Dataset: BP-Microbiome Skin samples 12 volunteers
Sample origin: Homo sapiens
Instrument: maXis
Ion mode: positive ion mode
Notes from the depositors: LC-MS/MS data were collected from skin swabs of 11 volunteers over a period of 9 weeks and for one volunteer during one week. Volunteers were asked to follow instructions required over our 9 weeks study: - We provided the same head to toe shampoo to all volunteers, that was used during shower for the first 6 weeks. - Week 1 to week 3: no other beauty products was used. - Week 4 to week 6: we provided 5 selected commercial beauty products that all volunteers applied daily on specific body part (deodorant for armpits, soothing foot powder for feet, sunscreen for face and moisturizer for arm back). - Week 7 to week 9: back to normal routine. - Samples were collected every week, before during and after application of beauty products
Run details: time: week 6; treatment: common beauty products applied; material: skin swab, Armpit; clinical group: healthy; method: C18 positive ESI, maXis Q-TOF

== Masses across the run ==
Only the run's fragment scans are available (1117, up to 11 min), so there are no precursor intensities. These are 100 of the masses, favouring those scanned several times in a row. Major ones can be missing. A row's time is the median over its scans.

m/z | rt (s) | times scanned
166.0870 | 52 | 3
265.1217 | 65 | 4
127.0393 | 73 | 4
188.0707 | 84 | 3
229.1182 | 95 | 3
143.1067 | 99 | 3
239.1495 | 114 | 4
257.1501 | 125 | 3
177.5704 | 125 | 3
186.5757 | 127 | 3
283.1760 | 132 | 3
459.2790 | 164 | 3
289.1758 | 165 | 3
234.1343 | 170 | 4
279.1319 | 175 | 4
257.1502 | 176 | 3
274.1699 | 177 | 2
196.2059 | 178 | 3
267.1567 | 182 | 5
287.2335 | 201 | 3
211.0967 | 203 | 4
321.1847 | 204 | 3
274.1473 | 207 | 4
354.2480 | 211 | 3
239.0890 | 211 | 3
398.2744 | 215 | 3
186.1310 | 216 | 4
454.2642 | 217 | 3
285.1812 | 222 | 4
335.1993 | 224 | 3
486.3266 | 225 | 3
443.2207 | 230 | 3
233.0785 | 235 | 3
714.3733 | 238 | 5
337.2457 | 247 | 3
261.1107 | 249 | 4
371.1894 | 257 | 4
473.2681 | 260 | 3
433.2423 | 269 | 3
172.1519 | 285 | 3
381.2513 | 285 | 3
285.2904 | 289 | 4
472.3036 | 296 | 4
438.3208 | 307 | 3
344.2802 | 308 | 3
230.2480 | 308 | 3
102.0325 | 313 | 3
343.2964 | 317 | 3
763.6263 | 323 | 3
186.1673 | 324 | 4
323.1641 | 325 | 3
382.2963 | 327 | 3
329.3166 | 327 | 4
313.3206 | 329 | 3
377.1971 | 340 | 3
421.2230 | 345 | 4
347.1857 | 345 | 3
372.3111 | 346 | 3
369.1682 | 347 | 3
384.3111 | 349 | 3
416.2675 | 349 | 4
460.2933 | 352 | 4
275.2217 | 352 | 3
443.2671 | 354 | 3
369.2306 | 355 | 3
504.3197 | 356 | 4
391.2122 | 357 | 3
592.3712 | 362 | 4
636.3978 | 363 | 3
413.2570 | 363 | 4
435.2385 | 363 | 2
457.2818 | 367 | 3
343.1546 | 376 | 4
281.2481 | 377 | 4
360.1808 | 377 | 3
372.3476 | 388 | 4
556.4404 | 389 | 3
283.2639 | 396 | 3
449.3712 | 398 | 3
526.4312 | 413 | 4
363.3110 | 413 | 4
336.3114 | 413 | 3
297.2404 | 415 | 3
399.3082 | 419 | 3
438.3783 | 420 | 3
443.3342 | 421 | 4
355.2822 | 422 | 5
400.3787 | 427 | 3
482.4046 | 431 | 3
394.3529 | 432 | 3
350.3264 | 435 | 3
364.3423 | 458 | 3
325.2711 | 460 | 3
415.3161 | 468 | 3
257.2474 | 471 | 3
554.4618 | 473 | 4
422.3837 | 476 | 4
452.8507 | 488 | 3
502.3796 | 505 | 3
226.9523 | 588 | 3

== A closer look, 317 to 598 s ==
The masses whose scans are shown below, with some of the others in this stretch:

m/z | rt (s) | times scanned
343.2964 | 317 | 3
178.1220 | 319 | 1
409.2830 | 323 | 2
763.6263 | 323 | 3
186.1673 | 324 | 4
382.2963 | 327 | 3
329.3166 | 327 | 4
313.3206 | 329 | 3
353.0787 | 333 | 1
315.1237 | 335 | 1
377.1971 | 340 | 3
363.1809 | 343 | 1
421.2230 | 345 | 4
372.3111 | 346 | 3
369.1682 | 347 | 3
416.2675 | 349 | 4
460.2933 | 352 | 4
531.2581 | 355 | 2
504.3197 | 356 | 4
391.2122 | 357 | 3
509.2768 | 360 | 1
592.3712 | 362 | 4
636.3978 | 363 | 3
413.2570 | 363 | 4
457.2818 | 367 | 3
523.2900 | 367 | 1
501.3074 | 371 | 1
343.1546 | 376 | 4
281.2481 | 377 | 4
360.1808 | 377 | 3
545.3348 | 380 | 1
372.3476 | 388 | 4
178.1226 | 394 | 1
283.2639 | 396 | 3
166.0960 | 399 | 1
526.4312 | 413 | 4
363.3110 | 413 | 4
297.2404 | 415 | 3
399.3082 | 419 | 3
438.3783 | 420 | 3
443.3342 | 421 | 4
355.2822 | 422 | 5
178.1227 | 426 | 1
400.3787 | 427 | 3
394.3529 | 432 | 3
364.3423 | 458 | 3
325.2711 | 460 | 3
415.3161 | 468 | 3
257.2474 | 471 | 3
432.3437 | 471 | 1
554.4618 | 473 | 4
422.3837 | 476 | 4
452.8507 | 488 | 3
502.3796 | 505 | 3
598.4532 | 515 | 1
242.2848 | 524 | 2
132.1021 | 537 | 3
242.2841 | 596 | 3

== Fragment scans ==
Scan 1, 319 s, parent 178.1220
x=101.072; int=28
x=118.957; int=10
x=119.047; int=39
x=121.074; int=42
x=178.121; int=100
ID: The ion is C11H16NO+. A better scan would help confirm this.

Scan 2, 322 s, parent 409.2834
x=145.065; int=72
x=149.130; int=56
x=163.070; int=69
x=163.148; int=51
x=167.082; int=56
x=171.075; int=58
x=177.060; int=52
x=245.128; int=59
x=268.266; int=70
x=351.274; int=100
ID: Neutral losses: C2H8NO4P to 268.266. By mass alone: 163.148 C12H19+.

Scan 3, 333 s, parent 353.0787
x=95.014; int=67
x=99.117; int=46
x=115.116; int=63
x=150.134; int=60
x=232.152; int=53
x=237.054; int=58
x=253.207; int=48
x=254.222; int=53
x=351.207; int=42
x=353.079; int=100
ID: Tentative composition C18H18KO5+. This ion alone may not settle the call. Much of the strong signal is not assigned to this ion.

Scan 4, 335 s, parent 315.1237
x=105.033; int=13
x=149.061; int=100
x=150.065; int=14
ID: [M+H]+ of C18H18O5, probably Diethylene glycol dibenzoate, O=C(OCCOCCOC(=O)c1ccccc1)c1ccccc1. A better scan would help confirm this.
Chance of each structure for C18H18O5 [M+H]+: Diethylene glycol dibenzoate, O=C(OCCOCCOC(=O)c1ccccc1)c1ccccc1, p=0.87; something else, p=0.13

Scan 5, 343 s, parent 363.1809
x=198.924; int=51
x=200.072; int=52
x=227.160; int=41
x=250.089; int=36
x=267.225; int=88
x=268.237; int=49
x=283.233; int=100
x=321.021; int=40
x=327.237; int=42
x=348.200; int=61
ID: The ion is C15H32NaO6S+. This ion alone may not settle the call. Much of the strong signal is not assigned to this ion.

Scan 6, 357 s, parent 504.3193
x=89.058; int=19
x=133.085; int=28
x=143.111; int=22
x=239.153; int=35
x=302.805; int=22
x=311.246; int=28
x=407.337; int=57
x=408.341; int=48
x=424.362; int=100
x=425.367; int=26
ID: Neutral losses: SO3 to 424.362. Tentative composition C22H50NO9S+. A better scan would help confirm this.

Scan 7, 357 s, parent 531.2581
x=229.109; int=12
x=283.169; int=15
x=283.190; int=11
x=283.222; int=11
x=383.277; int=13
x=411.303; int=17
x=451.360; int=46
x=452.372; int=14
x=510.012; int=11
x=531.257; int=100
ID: No confident match or formula.

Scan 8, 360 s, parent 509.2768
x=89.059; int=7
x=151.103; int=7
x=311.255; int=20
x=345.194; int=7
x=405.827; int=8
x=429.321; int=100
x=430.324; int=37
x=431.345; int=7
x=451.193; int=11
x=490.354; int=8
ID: Neutral losses: SO3 to 429.321. By mass alone: 89.059 C4H9O2+.

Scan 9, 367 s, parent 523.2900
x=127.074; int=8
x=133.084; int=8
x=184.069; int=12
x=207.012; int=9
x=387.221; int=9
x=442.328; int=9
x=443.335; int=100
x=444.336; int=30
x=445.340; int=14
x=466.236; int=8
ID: Neutral losses: SO3 to 443.335. Tentative composition C23H48NaO9S+. This ion alone may not settle the call.

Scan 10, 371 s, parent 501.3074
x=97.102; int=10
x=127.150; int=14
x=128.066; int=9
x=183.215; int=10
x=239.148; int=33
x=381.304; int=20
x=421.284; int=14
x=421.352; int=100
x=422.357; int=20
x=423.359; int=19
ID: Neutral losses: SO3 to 421.352. Tentatively CCCCCCCCCCCCCOCCOCCOCCOCCOCCOS(=O)(=O)O or a related isomer (C23H48O9S, [M+H]+). Likely class: Organic sulfuric acids and derivatives. A better scan would help confirm this.

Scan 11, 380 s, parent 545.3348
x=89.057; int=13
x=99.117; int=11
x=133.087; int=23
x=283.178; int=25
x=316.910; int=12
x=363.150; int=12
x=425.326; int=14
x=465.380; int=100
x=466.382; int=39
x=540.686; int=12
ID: Neutral losses: SO3 to 465.380. By mass alone: 99.117 C7H15+.

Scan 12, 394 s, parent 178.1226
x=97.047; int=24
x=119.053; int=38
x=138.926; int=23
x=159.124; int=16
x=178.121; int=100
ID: Tentative composition C11H16NO+.

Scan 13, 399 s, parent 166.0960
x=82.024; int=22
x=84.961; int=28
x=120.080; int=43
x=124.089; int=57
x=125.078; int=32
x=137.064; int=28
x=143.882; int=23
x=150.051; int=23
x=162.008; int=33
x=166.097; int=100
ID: Tentative composition C8H12N3O+. A better scan would help confirm this.

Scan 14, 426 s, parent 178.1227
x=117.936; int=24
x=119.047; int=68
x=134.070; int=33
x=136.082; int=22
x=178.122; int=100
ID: Tentative composition C11H16NO+.

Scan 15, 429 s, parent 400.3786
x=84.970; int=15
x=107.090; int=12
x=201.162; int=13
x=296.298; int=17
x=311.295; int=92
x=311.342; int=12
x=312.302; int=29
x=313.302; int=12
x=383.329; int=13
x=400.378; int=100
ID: Tentative composition C24H50NO3+.

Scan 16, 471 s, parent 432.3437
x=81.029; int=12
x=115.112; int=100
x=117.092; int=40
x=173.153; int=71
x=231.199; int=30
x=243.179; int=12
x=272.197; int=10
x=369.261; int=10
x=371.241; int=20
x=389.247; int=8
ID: By mass alone: 117.092 C6H13O2+. Formula candidates: C22H46N3O5+, score 0.10.

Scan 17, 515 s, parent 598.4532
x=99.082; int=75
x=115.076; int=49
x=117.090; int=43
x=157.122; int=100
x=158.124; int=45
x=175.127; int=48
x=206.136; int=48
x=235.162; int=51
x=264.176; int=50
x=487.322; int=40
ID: Tentative composition C30H64NO10+. This spectrum alone may not be enough to confirm it. Much of the strong signal is not assigned to this ion.

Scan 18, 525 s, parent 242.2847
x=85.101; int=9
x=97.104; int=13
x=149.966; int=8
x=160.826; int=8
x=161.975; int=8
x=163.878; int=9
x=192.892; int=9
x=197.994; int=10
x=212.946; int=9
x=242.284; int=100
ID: Tentative composition C16H36N+.

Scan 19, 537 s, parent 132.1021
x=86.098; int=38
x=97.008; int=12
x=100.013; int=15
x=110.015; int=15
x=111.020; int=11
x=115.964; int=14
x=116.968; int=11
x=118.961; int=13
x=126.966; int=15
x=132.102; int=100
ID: The ion is C6H14NO2+.

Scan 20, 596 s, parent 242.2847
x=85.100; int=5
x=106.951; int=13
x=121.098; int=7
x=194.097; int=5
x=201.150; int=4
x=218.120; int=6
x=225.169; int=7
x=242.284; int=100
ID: Tentative composition C16H36N+.

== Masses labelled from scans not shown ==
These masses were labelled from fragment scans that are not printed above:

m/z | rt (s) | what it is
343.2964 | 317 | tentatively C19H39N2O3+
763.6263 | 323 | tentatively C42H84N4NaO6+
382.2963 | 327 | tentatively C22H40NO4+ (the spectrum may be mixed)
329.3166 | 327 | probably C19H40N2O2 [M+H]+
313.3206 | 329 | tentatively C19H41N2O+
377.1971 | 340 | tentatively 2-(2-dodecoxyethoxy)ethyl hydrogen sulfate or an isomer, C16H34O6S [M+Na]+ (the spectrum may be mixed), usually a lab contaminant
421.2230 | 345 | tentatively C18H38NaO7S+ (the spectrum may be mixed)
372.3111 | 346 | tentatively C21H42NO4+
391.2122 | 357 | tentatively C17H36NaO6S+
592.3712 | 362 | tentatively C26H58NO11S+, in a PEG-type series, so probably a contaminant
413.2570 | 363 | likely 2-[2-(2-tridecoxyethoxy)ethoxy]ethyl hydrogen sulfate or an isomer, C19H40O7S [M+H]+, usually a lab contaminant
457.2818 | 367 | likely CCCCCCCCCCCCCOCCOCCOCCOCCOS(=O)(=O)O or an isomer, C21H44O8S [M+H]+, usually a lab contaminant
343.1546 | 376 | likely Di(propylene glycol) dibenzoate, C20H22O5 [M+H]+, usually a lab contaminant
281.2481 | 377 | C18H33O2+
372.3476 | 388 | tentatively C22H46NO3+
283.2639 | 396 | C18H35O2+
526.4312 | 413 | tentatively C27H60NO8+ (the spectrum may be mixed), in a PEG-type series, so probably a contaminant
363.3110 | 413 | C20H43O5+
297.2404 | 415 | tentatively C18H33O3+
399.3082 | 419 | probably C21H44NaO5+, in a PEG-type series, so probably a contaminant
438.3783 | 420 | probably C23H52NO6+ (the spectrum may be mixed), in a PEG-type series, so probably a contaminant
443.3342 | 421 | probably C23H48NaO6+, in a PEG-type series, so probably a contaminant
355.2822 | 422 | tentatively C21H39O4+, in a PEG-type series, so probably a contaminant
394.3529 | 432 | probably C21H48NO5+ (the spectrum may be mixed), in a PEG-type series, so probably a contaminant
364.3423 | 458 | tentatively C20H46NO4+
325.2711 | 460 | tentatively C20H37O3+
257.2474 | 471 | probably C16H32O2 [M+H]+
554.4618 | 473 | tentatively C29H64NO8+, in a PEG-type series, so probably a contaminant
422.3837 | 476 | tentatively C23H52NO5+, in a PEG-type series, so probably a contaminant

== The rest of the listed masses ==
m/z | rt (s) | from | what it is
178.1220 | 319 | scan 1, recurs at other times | probably C11H16NO+ (perhaps background, or a peak's tail)
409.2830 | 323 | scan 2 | unlabelled
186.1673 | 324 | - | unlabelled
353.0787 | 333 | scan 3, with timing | probably [M+K]+ of the molecule that gives 315.1237 (likely Diethylene glycol dibenzoate), usually a lab contaminant
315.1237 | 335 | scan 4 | likely Diethylene glycol dibenzoate, C18H18O5 [M+H]+, usually a lab contaminant
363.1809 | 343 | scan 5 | probably C15H32NaO6S+ (the spectrum may be mixed)
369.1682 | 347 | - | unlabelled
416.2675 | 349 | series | probably a PEG-type polymer or detergent, in a series 44.026 Da apart in neutral mass
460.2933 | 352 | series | probably a PEG-type polymer or detergent, in a series 44.026 Da apart in neutral mass
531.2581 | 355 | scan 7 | unlabelled
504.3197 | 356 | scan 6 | tentatively C22H50NO9S+, in a PEG-type series, so probably a contaminant
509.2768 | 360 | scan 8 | unlabelled
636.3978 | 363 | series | probably a PEG-type polymer or detergent, in a series 44.026 Da apart in neutral mass
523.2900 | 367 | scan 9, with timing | probably [M+Na]+ of the molecule that gives 501.3074 (tentatively CCCCCCCCCCCCCOCCOCCOCCOCCOCCOS(=O)(=O)O or an isomer), usually a lab contaminant
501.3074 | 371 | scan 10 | tentatively CCCCCCCCCCCCCOCCOCCOCCOCCOCCOS(=O)(=O)O or an isomer, C23H48O9S [M+H]+, usually a lab contaminant
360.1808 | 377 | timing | probably [M+NH4]+ of the molecule that gives 343.1546 (likely Di(propylene glycol) dibenzoate), usually a lab contaminant
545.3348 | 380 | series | probably a PEG-type polymer or detergent, in a series 44.026 Da apart in neutral mass
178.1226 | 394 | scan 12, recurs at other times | tentatively C11H16NO+ (perhaps background, or a peak's tail)
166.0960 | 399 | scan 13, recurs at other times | tentatively C8H12N3O+ (perhaps background, or a peak's tail)
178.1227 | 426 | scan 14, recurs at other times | tentatively C11H16NO+ (perhaps background, or a peak's tail)
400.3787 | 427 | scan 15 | tentatively C24H50NO3+
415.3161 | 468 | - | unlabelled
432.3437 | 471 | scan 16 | unlabelled
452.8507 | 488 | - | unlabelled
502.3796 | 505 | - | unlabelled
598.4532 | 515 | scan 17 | tentatively C30H64NO10+ (the spectrum may be mixed)
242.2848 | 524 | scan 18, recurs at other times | tentatively C16H36N+ (perhaps background, or a peak's tail)
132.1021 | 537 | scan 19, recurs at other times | probably C6H14NO2+ (perhaps background, or a peak's tail)
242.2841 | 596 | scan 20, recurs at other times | tentatively C16H36N+ (perhaps background, or a peak's tail)

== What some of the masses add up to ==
- At 335 s, 2 masses probably come from one molecule, likely Diethylene glycol dibenzoate (C18H18O5), usually a lab contaminant: 315.1237 [M+H]+ and 353.0787 [M+K]+.
- At 371 s, 2 masses probably come from one molecule, tentatively CCCCCCCCCCCCCOCCOCCOCCOCCOCCOS(=O)(=O)O or an isomer (C23H48O9S), usually a lab contaminant: 501.3074 [M+H]+ and 523.2900 [M+Na]+.
- At 376 s, 2 masses probably come from one molecule, likely Di(propylene glycol) dibenzoate (C20H22O5), usually a lab contaminant: 343.1546 [M+H]+ and 360.1808 [M+NH4]+.